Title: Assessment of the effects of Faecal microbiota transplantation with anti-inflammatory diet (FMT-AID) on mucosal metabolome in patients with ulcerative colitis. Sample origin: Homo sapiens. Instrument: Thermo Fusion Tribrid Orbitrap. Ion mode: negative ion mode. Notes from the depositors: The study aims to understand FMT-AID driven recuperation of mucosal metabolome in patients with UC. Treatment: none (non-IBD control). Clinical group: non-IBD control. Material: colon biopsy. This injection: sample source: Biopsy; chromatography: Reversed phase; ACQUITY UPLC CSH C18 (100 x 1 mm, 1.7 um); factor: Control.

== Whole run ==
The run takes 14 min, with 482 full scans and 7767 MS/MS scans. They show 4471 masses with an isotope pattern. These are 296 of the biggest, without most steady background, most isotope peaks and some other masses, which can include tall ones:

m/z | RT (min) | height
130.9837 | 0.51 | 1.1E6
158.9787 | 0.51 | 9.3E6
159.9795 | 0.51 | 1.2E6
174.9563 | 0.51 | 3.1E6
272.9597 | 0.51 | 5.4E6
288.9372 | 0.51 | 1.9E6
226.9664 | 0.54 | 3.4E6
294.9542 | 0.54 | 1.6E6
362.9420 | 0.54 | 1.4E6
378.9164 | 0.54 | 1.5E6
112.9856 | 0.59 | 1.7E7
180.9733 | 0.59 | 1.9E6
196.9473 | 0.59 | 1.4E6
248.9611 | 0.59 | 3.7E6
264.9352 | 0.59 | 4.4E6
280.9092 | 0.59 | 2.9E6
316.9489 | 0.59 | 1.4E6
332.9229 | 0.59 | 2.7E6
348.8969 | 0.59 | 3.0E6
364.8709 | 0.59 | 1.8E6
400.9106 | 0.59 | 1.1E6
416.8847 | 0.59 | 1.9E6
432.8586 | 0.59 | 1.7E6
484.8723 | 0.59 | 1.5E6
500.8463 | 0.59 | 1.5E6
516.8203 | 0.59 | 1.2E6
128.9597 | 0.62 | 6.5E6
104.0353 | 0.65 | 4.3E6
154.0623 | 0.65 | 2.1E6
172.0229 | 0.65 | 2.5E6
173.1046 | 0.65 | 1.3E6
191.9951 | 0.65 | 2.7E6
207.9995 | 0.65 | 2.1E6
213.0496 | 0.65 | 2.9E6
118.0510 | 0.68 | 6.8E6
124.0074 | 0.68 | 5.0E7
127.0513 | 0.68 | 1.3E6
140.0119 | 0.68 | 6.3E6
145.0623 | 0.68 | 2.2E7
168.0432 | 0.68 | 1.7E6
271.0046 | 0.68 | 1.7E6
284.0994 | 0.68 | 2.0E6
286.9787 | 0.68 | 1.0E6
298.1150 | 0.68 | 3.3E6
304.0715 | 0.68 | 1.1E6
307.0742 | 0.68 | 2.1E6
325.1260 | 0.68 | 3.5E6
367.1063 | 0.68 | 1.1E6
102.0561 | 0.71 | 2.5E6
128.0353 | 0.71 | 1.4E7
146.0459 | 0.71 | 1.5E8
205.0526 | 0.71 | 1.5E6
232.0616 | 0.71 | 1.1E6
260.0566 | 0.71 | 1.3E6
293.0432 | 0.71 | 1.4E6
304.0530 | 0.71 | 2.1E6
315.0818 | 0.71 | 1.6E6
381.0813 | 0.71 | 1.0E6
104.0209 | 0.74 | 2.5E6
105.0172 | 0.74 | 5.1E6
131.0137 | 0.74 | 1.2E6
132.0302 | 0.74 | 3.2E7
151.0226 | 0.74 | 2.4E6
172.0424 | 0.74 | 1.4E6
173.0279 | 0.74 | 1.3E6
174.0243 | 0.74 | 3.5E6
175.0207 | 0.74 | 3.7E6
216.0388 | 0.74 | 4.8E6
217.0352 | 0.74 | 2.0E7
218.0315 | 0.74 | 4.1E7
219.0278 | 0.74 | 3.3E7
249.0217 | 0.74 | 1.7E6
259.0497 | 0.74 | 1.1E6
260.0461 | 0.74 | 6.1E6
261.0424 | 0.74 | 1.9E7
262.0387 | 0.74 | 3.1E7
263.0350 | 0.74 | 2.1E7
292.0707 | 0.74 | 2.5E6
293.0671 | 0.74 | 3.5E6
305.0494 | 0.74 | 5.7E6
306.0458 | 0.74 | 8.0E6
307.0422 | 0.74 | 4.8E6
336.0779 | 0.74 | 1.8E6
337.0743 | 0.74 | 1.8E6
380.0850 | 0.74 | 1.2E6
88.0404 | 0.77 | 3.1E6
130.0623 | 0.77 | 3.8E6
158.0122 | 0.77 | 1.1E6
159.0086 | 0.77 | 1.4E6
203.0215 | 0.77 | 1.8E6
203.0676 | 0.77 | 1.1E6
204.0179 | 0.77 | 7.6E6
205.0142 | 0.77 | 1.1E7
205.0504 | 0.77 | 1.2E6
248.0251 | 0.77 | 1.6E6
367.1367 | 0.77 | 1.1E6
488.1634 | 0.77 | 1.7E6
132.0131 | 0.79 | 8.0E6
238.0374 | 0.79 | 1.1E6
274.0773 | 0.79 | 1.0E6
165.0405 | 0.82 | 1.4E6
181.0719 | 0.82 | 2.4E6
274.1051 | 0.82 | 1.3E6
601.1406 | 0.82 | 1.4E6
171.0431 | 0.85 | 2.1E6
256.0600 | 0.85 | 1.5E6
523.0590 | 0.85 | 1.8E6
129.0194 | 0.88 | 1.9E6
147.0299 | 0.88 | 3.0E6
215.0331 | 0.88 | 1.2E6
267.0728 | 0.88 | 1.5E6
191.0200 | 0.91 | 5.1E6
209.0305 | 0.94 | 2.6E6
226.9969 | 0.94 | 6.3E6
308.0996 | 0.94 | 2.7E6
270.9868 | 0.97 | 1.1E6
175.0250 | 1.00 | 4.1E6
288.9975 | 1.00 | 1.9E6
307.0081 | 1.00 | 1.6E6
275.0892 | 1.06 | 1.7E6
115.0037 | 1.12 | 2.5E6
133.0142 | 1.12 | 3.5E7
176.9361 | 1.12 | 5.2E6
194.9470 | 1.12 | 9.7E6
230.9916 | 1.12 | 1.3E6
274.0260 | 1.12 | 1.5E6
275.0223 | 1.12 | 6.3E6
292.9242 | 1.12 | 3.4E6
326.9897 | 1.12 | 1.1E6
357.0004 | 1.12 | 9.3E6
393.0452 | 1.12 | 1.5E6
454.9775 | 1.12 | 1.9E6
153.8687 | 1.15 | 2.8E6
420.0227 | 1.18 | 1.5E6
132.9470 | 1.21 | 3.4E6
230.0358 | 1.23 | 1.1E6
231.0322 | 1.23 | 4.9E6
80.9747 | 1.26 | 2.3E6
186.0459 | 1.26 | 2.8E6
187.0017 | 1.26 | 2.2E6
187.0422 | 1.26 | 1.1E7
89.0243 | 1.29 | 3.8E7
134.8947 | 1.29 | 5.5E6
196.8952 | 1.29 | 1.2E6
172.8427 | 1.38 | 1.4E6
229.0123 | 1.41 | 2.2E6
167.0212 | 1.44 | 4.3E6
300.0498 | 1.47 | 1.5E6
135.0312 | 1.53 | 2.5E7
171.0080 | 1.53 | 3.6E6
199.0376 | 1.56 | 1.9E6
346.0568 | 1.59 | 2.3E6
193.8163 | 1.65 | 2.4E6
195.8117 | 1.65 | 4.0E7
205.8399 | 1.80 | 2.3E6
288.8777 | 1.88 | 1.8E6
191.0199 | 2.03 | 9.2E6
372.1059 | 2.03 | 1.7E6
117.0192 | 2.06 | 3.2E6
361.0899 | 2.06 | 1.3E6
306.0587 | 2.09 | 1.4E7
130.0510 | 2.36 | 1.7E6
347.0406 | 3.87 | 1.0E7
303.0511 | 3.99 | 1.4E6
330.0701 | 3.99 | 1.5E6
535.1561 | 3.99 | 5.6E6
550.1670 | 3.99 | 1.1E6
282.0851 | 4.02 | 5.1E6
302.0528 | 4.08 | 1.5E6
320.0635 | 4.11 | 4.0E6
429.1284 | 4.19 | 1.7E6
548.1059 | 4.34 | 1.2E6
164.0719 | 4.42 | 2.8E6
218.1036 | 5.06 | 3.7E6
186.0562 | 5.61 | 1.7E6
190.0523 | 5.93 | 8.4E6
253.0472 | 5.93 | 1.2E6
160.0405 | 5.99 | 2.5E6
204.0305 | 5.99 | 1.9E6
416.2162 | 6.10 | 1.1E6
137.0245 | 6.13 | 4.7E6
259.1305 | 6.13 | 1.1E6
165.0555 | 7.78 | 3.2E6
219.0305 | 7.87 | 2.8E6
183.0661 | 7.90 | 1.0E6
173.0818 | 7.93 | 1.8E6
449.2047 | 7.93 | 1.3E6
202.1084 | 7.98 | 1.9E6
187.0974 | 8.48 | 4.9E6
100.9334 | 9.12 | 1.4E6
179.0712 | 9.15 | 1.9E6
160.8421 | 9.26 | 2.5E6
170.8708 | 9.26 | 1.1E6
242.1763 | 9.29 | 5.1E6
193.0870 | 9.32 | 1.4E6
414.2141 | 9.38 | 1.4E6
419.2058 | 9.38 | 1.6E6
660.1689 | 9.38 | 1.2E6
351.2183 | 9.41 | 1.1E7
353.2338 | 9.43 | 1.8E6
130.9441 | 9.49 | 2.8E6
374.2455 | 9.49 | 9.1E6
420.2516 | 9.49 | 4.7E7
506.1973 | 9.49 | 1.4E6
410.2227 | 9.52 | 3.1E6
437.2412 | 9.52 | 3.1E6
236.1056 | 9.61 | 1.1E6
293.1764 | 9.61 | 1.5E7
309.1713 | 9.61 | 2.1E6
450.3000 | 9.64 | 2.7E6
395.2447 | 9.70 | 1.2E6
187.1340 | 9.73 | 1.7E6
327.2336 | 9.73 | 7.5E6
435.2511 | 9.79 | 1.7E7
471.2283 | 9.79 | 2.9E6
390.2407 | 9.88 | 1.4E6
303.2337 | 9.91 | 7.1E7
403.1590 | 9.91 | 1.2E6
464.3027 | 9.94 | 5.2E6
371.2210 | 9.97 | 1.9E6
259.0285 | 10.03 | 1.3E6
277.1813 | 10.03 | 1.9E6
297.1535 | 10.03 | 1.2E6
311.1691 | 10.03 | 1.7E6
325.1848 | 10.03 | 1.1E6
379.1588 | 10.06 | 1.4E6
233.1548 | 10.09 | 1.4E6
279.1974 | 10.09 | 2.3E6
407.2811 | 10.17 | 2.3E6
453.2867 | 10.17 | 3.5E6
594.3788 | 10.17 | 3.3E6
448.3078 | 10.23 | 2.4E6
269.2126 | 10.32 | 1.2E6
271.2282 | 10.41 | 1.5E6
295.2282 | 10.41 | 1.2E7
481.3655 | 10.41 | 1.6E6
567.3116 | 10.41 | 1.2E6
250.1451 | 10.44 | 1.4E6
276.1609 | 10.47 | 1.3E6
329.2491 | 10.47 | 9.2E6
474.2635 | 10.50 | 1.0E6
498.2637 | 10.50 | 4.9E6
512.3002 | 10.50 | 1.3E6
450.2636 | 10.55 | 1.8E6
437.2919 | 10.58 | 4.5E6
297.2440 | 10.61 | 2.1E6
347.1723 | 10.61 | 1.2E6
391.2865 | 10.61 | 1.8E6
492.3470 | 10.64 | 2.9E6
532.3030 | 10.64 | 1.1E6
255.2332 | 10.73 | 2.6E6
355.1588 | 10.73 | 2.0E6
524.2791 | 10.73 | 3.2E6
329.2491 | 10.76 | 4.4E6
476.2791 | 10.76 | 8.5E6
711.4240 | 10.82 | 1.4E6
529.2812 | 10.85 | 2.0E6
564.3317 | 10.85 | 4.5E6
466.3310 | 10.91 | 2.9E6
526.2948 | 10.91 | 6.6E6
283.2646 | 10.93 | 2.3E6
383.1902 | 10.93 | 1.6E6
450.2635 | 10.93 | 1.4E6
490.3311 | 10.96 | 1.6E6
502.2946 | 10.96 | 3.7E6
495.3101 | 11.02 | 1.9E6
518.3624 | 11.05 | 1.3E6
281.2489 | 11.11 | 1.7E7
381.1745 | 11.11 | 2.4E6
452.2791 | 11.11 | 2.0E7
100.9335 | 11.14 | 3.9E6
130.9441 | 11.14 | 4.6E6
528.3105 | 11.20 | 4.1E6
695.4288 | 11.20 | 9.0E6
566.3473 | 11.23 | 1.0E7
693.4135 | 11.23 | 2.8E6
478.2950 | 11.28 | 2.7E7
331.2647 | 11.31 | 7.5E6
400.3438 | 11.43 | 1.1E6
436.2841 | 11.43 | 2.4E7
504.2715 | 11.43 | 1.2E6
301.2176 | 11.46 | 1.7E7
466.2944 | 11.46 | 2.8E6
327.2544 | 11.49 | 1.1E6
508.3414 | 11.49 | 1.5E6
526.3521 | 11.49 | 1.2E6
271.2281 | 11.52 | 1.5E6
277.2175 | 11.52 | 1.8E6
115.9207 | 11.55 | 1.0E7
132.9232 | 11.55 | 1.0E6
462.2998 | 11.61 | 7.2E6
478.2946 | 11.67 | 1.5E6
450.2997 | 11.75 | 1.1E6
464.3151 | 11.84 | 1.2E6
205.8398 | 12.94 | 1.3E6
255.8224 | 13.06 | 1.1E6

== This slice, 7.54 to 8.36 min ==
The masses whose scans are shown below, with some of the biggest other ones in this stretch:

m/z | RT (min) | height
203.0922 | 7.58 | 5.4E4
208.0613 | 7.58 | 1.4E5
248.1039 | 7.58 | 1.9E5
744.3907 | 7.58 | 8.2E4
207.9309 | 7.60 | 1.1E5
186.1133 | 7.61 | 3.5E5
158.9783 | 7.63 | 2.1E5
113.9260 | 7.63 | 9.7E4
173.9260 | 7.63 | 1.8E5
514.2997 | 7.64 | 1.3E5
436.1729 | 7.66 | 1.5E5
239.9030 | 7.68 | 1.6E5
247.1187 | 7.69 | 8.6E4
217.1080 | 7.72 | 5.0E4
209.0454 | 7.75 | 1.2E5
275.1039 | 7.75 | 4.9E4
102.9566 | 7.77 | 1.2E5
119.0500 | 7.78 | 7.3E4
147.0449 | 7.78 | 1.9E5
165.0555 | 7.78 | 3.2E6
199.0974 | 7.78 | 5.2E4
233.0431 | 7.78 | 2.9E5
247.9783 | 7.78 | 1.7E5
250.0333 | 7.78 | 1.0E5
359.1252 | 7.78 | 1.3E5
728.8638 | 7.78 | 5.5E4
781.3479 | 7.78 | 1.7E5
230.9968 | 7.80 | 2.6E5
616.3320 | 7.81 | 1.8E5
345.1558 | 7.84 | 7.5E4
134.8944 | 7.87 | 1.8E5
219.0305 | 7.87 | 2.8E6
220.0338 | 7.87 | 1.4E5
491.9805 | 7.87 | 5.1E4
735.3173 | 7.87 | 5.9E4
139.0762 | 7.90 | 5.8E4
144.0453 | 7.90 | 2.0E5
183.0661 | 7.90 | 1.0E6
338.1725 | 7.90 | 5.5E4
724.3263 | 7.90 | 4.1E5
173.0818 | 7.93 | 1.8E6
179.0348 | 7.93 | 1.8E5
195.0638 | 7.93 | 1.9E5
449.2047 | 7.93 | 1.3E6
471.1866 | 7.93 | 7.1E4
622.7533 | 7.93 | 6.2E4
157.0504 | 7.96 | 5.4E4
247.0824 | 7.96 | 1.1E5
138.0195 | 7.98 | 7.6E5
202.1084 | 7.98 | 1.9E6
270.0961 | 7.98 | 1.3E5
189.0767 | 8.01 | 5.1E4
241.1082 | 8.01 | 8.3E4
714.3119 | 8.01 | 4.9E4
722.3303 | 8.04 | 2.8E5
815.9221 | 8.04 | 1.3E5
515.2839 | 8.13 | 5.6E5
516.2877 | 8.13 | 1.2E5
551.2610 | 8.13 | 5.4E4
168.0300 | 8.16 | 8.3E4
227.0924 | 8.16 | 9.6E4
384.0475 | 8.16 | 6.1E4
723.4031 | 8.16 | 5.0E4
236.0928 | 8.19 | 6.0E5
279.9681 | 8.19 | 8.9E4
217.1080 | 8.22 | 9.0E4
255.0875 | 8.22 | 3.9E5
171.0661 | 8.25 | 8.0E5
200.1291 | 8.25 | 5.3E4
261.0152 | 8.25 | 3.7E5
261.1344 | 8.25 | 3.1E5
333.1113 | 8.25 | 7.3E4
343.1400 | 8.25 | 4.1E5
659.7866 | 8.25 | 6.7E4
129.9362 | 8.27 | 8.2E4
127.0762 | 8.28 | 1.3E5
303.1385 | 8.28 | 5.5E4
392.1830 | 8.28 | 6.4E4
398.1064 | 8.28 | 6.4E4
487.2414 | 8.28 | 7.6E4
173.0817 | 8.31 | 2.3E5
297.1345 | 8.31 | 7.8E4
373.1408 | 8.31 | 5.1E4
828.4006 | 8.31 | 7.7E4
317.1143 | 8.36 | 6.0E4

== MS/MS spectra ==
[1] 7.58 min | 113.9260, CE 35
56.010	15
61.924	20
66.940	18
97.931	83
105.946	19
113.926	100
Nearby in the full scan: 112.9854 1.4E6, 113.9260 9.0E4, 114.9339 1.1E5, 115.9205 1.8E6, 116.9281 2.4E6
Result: Reads as inorganic or metal-containing ion. (p = 0.65)

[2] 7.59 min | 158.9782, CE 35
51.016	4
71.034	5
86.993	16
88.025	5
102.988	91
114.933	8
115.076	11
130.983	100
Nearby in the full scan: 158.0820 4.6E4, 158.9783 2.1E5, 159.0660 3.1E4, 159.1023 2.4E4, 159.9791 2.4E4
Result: Likely magnesium adduct ion: MgC3H3O6-. (p = 0.86)

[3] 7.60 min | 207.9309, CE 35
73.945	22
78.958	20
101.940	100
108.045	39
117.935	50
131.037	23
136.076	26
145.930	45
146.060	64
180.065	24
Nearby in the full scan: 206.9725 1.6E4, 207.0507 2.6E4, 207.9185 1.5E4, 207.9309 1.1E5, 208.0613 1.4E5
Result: Reads as inorganic or metal-containing ion. A better scan would help confirm this. (p = 0.78) The spectrum may be mixed.

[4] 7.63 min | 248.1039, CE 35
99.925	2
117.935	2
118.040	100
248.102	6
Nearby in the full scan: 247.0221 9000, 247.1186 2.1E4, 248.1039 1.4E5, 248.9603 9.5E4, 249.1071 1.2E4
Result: Best ion formula, uncertain: C12H14N3O3-. A better scan would help confirm this. (p = 0.71).
Assigned peaks: 248.102 = C12H14N3O3- precursor; 118.040 = C6H4N3-

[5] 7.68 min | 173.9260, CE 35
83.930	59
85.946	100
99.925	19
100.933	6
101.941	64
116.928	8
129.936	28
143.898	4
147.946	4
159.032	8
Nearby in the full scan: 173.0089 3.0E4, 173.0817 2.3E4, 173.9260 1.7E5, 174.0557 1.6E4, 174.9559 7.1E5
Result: Reads as inorganic or metal-containing ion. (p = 0.80)

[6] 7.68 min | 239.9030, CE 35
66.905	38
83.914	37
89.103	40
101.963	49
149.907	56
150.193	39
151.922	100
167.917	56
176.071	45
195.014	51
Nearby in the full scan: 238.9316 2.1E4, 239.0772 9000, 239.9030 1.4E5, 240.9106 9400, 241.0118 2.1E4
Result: Best ion formula, uncertain: C6HCl3NO3-. A better scan would help confirm this. Some main peaks are unassigned, so the spectrum may be mixed.

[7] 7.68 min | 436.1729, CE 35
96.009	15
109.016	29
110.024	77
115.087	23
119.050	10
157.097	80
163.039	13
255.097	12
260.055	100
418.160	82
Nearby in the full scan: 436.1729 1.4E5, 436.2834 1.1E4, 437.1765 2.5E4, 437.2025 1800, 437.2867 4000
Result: Ion C20H26N3O8-, likely [M-H]- of C20H27N3O8; structure open. (p = 1.00).
Assigned peaks: 418.160 = C20H24N3O7- loss of H2O; 260.055 = C13H10NO5-; 255.097 = C11H15N2O5-; 163.039 = C9H7O3-; 157.097 = C7H13N2O2-; 119.050 = C8H7O-; 115.087 = C5H11N2O-; 110.024 = C5H4NO2-; 109.016 = C5H3NO2-•; 96.009 = C4H2NO2-
Chance of each structure for C20H27N3O8 [M-H]-: CC(=O)NC(C(=O)NC(CC(=O)O)C(=O)NC(Cc1ccc(O)cc1)C(=O)O)C(C)C (in silico), p=22%; not listed, p=78%

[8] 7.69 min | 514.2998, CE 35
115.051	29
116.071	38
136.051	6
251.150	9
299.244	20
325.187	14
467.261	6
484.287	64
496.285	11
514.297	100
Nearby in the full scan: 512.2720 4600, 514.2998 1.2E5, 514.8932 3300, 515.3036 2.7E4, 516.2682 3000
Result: Precursor loses H2O to 496.285, CH2O to 484.287.

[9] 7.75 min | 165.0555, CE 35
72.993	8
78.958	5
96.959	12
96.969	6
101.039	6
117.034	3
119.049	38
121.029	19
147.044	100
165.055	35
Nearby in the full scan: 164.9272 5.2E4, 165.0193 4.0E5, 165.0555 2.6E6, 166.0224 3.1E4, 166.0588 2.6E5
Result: Putatively 3-phenyllactic acid (C9H10O3, [M-H]-): O=C(O)C(O)Cc1ccccc1.
Assigned peaks: 165.055 = C9H9O3- precursor; 147.044 = C9H7O2- loss of H2O; 119.049 = C8H7O- loss of CH2O2; 72.993 = C2HO3- loss of C7H8

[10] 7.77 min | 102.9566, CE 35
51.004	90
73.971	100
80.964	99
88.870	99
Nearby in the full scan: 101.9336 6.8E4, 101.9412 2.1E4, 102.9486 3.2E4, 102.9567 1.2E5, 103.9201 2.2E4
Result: Reads as inorganic or metal-containing ion. (p = 0.65)

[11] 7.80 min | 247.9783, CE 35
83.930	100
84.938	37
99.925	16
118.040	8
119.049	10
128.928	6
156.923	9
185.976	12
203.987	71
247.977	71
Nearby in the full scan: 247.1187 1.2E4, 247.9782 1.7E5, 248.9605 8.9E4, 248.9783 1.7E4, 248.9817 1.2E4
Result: Reads as inorganic or metal-containing ion. (p = 0.65)

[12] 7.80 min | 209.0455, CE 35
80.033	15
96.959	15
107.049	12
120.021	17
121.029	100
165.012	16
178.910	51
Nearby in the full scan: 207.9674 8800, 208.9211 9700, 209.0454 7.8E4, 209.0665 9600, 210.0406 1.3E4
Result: Best ion formula, uncertain: C10H9O5-. A better scan would help confirm this. (p = 0.86).
Assigned peaks: 121.029 = C7H5O2- loss of C3H4O3; 120.021 = C7H4O2-•; 107.049 = C7H7O-

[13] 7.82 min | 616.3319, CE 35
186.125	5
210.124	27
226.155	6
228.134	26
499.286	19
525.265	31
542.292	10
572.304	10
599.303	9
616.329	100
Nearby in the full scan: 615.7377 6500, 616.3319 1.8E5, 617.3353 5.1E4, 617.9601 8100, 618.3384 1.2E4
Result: Ion formula C26H46N7O10-; adduct and structure open. (p = 0.99).
Assigned peaks: 616.329 = C26H46N7O10- precursor; 599.303 = C26H43N6O10- loss of NH3; 542.292 = C23H40N7O8- loss of C3H6O2; 525.265 = C23H37N6O8- loss of C3H9NO2; 499.286 = C22H39N6O7-; 228.134 = C10H18N3O3-; 226.155 = C11H20N3O2-; 210.124 = C10H16N3O2-; 186.125 = C8H16N3O2-

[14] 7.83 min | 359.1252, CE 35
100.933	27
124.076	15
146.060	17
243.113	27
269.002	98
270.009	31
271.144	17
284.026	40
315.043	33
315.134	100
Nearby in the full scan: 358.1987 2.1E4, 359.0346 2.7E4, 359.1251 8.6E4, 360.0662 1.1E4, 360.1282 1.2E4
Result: Ion formula C18H19N2O6-; adduct and structure open. A better scan would help confirm this. Some main peaks are unassigned, so the spectrum may be mixed.

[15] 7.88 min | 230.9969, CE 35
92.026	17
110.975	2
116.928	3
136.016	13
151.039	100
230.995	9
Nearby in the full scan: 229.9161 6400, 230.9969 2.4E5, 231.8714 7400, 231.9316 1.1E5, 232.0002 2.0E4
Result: Ion C8H7O6S-, likely [M-H]- of C8H8O6S; structure open. (p = 1.00).
Assigned peaks: 230.995 = C8H7O6S- precursor; 151.039 = C8H7O3- loss of SO3; 136.016 = C7H4O3-•; 92.026 = C6H4O-•
Chance of each structure for C8H8O6S [M-H]-: methyl-4-hydroxybenzoate O-sulfate, COC(=O)c1ccc(OS(=O)(=O)O)cc1, p=49%; Vanillin-4-sulfate, COc1cc(C=O)ccc1OS(=O)(=O)O, p=4%; COC(=O)c1cccc(OS(=O)(=O)O)c1 (in silico), p=3%; not listed, p=44%

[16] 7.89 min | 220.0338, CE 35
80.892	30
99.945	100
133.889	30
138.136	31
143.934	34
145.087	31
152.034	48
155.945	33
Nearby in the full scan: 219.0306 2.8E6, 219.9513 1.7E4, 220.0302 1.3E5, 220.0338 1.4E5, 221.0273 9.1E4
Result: Reads as inorganic or metal-containing ion. (p = 0.65) The spectrum may be mixed.

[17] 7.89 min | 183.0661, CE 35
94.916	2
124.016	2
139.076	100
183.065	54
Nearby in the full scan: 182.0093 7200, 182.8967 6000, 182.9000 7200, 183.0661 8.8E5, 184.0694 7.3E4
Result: Ion C9H11O4-, likely [M-H]- of C9H12O4; structure open. (p = 0.99).
Assigned peaks: 183.065 = C9H11O4- precursor; 139.076 = C8H11O2- loss of CO2
Chance of each structure for C9H12O4 [M-H]-: bicyclo[2.2.1]heptane-2,3-dicarboxylic acid, O=C(O)C1C2CCC(C2)C1C(=O)O, p=21%; 1-methylcyclohex-4-ene-1,2-dicarboxylic acid, CC1(C(=O)O)CC=CCC1C(=O)O, p=3%; not listed, p=76%

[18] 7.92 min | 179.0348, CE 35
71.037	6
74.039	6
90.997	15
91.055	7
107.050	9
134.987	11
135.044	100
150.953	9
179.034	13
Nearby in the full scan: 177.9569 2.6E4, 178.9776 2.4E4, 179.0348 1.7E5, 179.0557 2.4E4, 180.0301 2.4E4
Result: Ion C9H7O4-, likely [M-H]- of C9H8O4; structure open. (p = 0.97).
Assigned peaks: 179.034 = C9H7O4- precursor; 135.044 = C8H7O2- loss of CO2; 107.050 = C7H7O- loss of C2O3; 91.055 = C7H7- loss of C2O4

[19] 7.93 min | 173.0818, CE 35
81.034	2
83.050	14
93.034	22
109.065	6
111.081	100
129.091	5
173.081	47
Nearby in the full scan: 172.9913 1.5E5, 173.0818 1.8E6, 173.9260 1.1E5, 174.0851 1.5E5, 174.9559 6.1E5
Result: [M-H]-, C8H14O4, O=C(O)CCCCCCC(=O)O, Suberic acid [level 2] Shorthand FA 8:1;O2. Alternative with the same formula: Diethyl succinate (CCOC(=O)CCC(=O)OCC).
Assigned peaks: 173.081 = C8H13O4- precursor; 129.091 = C7H13O2- loss of CO2; 111.081 = C7H11O- loss of CH2O3; 109.065 = C7H9O- loss of CH2O2 + H2O; 83.050 = C5H7O- loss of C3H6O3; 81.034 = C5H5O- loss of C3H8O3

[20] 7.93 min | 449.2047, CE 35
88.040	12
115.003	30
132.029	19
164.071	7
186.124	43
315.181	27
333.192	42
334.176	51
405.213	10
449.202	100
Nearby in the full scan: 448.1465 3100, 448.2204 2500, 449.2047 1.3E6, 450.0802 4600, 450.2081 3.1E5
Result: Ion C21H29N4O7-, likely [M-H]- of C21H30N4O7; structure open. (p = 1.00). Class: Polypeptides.
Assigned peaks: 449.202 = C21H29N4O7- precursor; 405.213 = C20H29N4O5- loss of CO2; 334.176 = C17H24N3O4-; 333.192 = C17H25N4O3-; 315.181 = C17H23N4O2-; 186.124 = C8H16N3O2-; 164.071 = C9H10NO2-; 132.029 = C4H6NO4-; 115.003 = C4H3O4-; 88.040 = C3H6NO2-

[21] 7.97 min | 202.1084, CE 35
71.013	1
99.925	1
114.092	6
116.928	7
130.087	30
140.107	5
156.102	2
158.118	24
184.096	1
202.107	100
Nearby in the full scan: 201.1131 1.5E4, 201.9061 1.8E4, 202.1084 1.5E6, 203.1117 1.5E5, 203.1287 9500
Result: Ion formula C9H16NO4-; adduct and structure open. (p = 1.00).
Assigned peaks: 202.107 = C9H16NO4- precursor; 158.118 = C8H16NO2- loss of CO2; 156.102 = C8H14NO2- loss of CH2O2; 140.107 = C8H14NO- loss of CH2O3; 130.087 = C6H12NO2- loss of C3H4O2; 114.092 = C6H12NO- loss of C3H4O3

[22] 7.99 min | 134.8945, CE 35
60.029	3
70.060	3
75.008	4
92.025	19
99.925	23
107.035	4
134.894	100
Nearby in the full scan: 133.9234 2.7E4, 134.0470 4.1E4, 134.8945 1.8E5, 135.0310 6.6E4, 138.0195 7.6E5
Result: Reads as inorganic or metal-containing ion. A better scan would help confirm this. (p = 0.78)

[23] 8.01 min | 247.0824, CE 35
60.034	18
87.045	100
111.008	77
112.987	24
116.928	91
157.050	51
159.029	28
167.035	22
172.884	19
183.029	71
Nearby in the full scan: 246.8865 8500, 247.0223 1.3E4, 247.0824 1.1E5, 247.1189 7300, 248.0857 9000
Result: Ion C10H15O7-, likely [M-H]- of C10H16O7; structure open. (p = 0.95).
Assigned peaks: 183.029 = C8H7O5-; 167.035 = C8H7O4-; 159.029 = C6H7O5- loss of C4H8O2; 157.050 = C7H9O4- loss of C3H6O3; 112.987 = C4HO4-; 111.008 = C5H3O3-; 87.045 = C4H7O2-
Chance of each structure for C10H16O7 [M-H]-: CCOC(=O)CC(O)(CC(=O)OCC)C(=O)O, p=49%; 5-ethoxy-3-ethoxycarbonyl-3-hydroxy-5-oxopentanoic acid, CCOC(=O)CC(O)(CC(=O)O)C(=O)OCC, p=19%; not listed, p=32%

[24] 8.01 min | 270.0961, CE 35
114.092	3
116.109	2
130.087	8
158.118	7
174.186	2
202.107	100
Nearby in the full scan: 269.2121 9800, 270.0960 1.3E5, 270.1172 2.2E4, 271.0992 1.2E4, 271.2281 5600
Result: Ion C10H17NNaO6-, likely [M-H+HCOONa]- of C9H17NO4; structure open. This ion alone may not settle the call. (p = 0.82).
Assigned peaks: 202.107 = C9H16NO4- loss of CHNaO2; 158.118 = C8H16NO2-; 130.087 = C6H12NO2-

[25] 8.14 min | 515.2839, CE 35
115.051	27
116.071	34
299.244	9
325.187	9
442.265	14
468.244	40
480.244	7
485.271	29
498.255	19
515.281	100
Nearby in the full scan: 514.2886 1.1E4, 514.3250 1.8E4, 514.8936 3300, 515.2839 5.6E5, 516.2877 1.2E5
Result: Ion C22H39N6O8-, likely [M-H]- of C22H40N6O8; structure open. (p = 0.98).
Assigned peaks: 515.281 = C22H39N6O8- precursor; 498.255 = C22H36N5O8- loss of NH3; 485.271 = C21H37N6O7- loss of CH2O; 480.244 = C22H34N5O7- loss of H2O + NH3; 468.244 = C21H34N5O7- loss of CH5NO; 442.265 = C20H36N5O6- loss of C2H3NO2; 325.187 = C15H25N4O4-; 299.244 = C15H31N4O2-; 116.071 = C5H10NO2-; 115.051 = C4H7N2O2-

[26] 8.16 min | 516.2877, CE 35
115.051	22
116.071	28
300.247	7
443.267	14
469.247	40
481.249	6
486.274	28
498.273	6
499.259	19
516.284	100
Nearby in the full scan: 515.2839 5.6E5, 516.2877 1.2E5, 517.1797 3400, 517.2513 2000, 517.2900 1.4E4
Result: Ion formula C22H39N6O8-; adduct and structure open. What was isolated is the M+1 isotope of that ion.

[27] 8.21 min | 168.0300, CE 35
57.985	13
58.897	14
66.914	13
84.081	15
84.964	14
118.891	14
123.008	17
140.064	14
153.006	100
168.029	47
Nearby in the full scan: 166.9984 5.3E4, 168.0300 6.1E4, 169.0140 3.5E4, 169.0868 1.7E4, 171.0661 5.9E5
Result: Best ion formula, uncertain: C7H6NO4-. A better scan would help confirm this. (p = 0.84)

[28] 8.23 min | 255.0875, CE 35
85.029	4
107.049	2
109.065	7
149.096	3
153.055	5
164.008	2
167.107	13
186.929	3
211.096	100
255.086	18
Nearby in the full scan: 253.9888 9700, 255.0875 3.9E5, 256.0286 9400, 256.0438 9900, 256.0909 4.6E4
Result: Ion C12H15O6-, likely [M-H]- of C12H16O6; structure open. (p = 0.98).
Assigned peaks: 255.086 = C12H15O6- precursor; 211.096 = C11H15O4- loss of CO2; 167.107 = C10H15O2- loss of C2O4; 153.055 = C8H9O3-; 109.065 = C7H9O-

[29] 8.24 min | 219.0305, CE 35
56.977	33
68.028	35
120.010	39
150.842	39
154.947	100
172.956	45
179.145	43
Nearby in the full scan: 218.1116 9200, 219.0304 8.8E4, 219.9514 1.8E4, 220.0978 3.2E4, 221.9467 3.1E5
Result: Reads as inorganic or metal-containing ion. (p = 0.65)

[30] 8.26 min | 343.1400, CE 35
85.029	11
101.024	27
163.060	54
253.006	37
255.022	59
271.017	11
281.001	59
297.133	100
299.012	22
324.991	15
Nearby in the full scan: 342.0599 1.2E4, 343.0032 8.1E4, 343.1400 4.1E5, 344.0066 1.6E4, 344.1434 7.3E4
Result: Best ion formula, uncertain: C16H23O8-.

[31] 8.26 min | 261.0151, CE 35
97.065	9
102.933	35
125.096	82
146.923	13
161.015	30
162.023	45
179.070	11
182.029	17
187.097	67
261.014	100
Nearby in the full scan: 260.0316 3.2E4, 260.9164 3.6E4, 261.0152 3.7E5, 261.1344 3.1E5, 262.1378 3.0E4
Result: No confident match or formula. The spectrum may be mixed.

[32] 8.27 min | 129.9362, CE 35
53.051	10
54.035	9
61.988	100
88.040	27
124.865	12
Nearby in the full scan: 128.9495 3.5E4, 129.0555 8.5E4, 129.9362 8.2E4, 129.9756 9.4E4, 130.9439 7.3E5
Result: No annotation. The spectrum may be mixed.

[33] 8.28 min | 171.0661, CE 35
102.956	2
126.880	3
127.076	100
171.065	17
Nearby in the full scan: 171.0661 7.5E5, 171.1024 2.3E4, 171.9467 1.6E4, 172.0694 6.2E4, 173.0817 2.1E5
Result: Ion C8H11O4-, likely [M-H]- of C8H12O4; structure open. (p = 0.98).
Assigned peaks: 171.065 = C8H11O4- precursor; 127.076 = C7H11O2- loss of CO2
Chance of each structure for C8H12O4 [M-H]-: 1,4-Cyclohexanedicarboxylic acid, O=C(O)C1CCC(C(=O)O)CC1, p=20%; cyclohexane-1,1-dicarboxylic acid, O=C(O)C1(C(=O)O)CCCCC1, p=7%; 1,2-Cyclohexanedicarboxylic acid, O=C(O)C1CCCCC1C(=O)O, p=6%; 1,3-Cyclohexanedicarboxylic acid, O=C(O)C1CCCC(C(=O)O)C1, p=5%; not listed, p=62%

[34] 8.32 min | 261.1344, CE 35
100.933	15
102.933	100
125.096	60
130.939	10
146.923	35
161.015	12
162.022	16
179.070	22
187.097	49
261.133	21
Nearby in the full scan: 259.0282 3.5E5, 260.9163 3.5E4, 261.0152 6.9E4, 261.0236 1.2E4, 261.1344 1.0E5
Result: Ion formula C12H21O6-; adduct and structure open. A better scan would help confirm this. The spectrum may be mixed.

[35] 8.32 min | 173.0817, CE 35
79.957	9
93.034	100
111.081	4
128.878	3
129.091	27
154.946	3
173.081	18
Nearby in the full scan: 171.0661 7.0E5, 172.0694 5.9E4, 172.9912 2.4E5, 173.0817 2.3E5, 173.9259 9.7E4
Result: Ion formula C8H13O4-; adduct and structure open. (p = 0.99).
Assigned peaks: 173.081 = C8H13O4- precursor; 129.091 = C7H13O2- loss of CO2; 93.034 = C6H5O-

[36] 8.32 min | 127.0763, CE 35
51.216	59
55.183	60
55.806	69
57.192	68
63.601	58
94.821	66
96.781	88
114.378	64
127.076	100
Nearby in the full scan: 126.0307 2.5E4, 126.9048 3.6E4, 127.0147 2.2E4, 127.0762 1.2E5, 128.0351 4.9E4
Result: Comes out with scan 33, which has this ion among its fragments, so it may be a piece formed before the scan. From this scan alone: Best ion formula, uncertain: C7H11O2-. A better scan would help confirm this. Some main peaks are unassigned, so the spectrum may be mixed.

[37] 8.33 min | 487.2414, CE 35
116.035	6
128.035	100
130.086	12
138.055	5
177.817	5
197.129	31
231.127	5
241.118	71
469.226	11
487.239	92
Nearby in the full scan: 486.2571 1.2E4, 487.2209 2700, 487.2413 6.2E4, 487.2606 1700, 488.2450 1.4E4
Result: Ion C21H35N4O9-, likely [M-H]- of C21H36N4O9; structure open. (p = 0.95). Class: Carboxylic acids and derivatives.
Assigned peaks: 487.239 = C21H35N4O9- precursor; 469.226 = C21H33N4O8- loss of H2O; 241.118 = C11H17N2O4-; 197.129 = C10H17N2O2-; 138.055 = C7H8NO2-; 130.086 = C6H12NO2-; 128.035 = C5H6NO3-; 116.035 = C4H6NO3-

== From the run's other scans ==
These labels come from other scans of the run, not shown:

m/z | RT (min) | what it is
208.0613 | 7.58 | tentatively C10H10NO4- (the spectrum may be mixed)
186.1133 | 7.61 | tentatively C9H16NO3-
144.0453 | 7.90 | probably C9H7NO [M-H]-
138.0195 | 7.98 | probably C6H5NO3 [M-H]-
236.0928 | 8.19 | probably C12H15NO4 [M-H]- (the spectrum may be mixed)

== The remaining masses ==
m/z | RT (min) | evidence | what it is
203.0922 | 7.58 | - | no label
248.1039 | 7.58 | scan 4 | tentatively C12H14N3O3-
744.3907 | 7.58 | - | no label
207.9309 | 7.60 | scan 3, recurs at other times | probably an inorganic or metal-containing ion (perhaps background, or a peak's tail)
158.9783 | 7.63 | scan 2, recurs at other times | probably a magnesium adduct ion (perhaps background, or a peak's tail)
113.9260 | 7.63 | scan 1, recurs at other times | probably an inorganic or metal-containing ion (perhaps background, or a peak's tail)
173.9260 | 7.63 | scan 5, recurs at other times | probably an inorganic or metal-containing ion (perhaps background, or a peak's tail)
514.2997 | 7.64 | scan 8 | no label
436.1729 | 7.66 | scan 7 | probably C20H27N3O8 [M-H]-
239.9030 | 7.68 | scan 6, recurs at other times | tentatively C6HCl3NO3- (the spectrum may be mixed) (perhaps background, or a peak's tail)
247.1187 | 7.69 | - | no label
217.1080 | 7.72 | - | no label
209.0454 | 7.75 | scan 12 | tentatively C10H9O5-
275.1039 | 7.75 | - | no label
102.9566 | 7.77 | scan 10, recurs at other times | probably an inorganic or metal-containing ion (perhaps background, or a peak's tail)
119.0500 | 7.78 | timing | probably an in-source fragment of the molecule that gives 165.0555 (putatively 3-phenyllactic acid)
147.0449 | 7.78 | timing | probably [M-H-H2O]- of the molecule that gives 165.0555 (putatively 3-phenyllactic acid)
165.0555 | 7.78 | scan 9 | putatively 3-phenyllactic acid, C9H10O3 [M-H]-
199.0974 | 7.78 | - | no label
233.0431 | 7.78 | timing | probably [M-H+HCOONa]- of the molecule that gives 165.0555 (putatively 3-phenyllactic acid)
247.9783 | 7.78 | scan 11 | probably an inorganic or metal-containing ion
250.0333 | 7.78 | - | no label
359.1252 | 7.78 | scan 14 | probably C18H19N2O6- (the spectrum may be mixed)
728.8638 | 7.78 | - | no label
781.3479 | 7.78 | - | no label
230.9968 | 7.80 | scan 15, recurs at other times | probably C8H8O6S [M-H]- (perhaps background, or a peak's tail)
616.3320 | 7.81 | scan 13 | C26H46N7O10-
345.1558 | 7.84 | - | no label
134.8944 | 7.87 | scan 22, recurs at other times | probably an inorganic or metal-containing ion (perhaps background, or a peak's tail)
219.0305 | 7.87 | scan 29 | probably an inorganic or metal-containing ion
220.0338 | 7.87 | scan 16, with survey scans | probably an isotope peak of 219.0305
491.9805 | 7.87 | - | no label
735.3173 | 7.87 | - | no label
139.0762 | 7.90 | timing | probably an in-source fragment of the molecule that gives 183.0661 (C9H12O4)
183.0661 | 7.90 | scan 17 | probably C9H12O4 [M-H]-
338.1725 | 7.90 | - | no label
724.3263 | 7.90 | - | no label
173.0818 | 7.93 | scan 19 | putatively Suberic acid or an isomer, C8H14O4 [M-H]-
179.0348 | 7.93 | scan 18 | probably C9H8O4 [M-H]-
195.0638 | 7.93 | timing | probably [M+Na-2H]- of the molecule that gives 173.0818 (putatively Suberic acid or an isomer)
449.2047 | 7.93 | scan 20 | probably C21H30N4O7 [M-H]-
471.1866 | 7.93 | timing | probably [M+Na-2H]- of the molecule that gives 449.2047 (C21H30N4O7)
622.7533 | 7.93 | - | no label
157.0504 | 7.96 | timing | probably an in-source fragment of the molecule that gives 247.0824 (C10H16O7)
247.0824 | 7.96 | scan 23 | probably C10H16O7 [M-H]-
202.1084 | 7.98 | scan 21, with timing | probably [M-H]- of the molecule that gives 270.0961 (C9H17NO4)
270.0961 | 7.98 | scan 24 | probably C9H17NO4 [M-H+HCOONa]-
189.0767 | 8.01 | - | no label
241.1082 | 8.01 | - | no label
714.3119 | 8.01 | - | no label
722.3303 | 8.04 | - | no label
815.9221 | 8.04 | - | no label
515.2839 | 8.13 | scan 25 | probably C22H40N6O8 [M-H]-
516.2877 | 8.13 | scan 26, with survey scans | probably an isotope peak of 515.2839
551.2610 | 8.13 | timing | probably [M+Cl]- of the molecule that gives 515.2839 (C22H40N6O8)
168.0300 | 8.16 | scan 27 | tentatively C7H6NO4-
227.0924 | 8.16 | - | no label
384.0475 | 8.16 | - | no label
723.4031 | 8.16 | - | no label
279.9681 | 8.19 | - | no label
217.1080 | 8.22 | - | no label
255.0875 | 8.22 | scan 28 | probably C12H16O6 [M-H]-
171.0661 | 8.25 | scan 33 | probably C8H12O4 [M-H]-
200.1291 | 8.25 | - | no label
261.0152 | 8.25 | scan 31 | no label
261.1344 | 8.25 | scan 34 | probably C12H21O6- (the spectrum may be mixed)
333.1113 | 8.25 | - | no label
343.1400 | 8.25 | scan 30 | tentatively C16H23O8-
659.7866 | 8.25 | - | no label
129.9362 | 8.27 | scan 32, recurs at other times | no label (perhaps background, or a peak's tail)
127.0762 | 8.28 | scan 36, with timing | C7H11O2-, probably an in-source fragment of the molecule that gives 171.0661 (C8H12O4)
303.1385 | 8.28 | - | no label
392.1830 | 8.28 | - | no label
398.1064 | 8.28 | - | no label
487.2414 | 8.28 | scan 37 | probably C21H36N4O9 [M-H]-
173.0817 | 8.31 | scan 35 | C8H13O4-
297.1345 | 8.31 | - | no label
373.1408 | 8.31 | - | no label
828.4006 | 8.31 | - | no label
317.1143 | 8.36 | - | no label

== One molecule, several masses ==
- At 7.78 min, 4 masses probably come from one molecule, putatively 3-phenyllactic acid (C9H10O3): 165.0555 [M-H]-, 233.0431 [M-H+HCOONa]-, 147.0449 [M-H-H2O]- and 119.0500 fragment.
- At 7.90 min, 2 masses probably come from one molecule, C9H12O4: 183.0661 [M-H]- and 139.0762 fragment.
- At 7.93 min, 2 masses probably come from one molecule, putatively Suberic acid or an isomer (C8H14O4): 173.0818 [M-H]- and 195.0638 [M+Na-2H]-.
- At 7.93 min, 2 masses probably come from one molecule, C21H30N4O7: 449.2047 [M-H]- and 471.1866 [M+Na-2H]-.
- At 7.96 min, 2 masses probably come from one molecule, C10H16O7: 247.0824 [M-H]- and 157.0504 fragment.
- At 7.98 min, 2 masses probably come from one molecule, C9H17NO4: 270.0961 [M-H+HCOONa]- and 202.1084 [M-H]-.
- At 8.13 min, 2 masses probably come from one molecule, C22H40N6O8: 515.2839 [M-H]- and 551.2610 [M+Cl]-.
- At 8.25 min, 2 masses probably come from one molecule, C8H12O4: 171.0661 [M-H]- and 127.0762 fragment.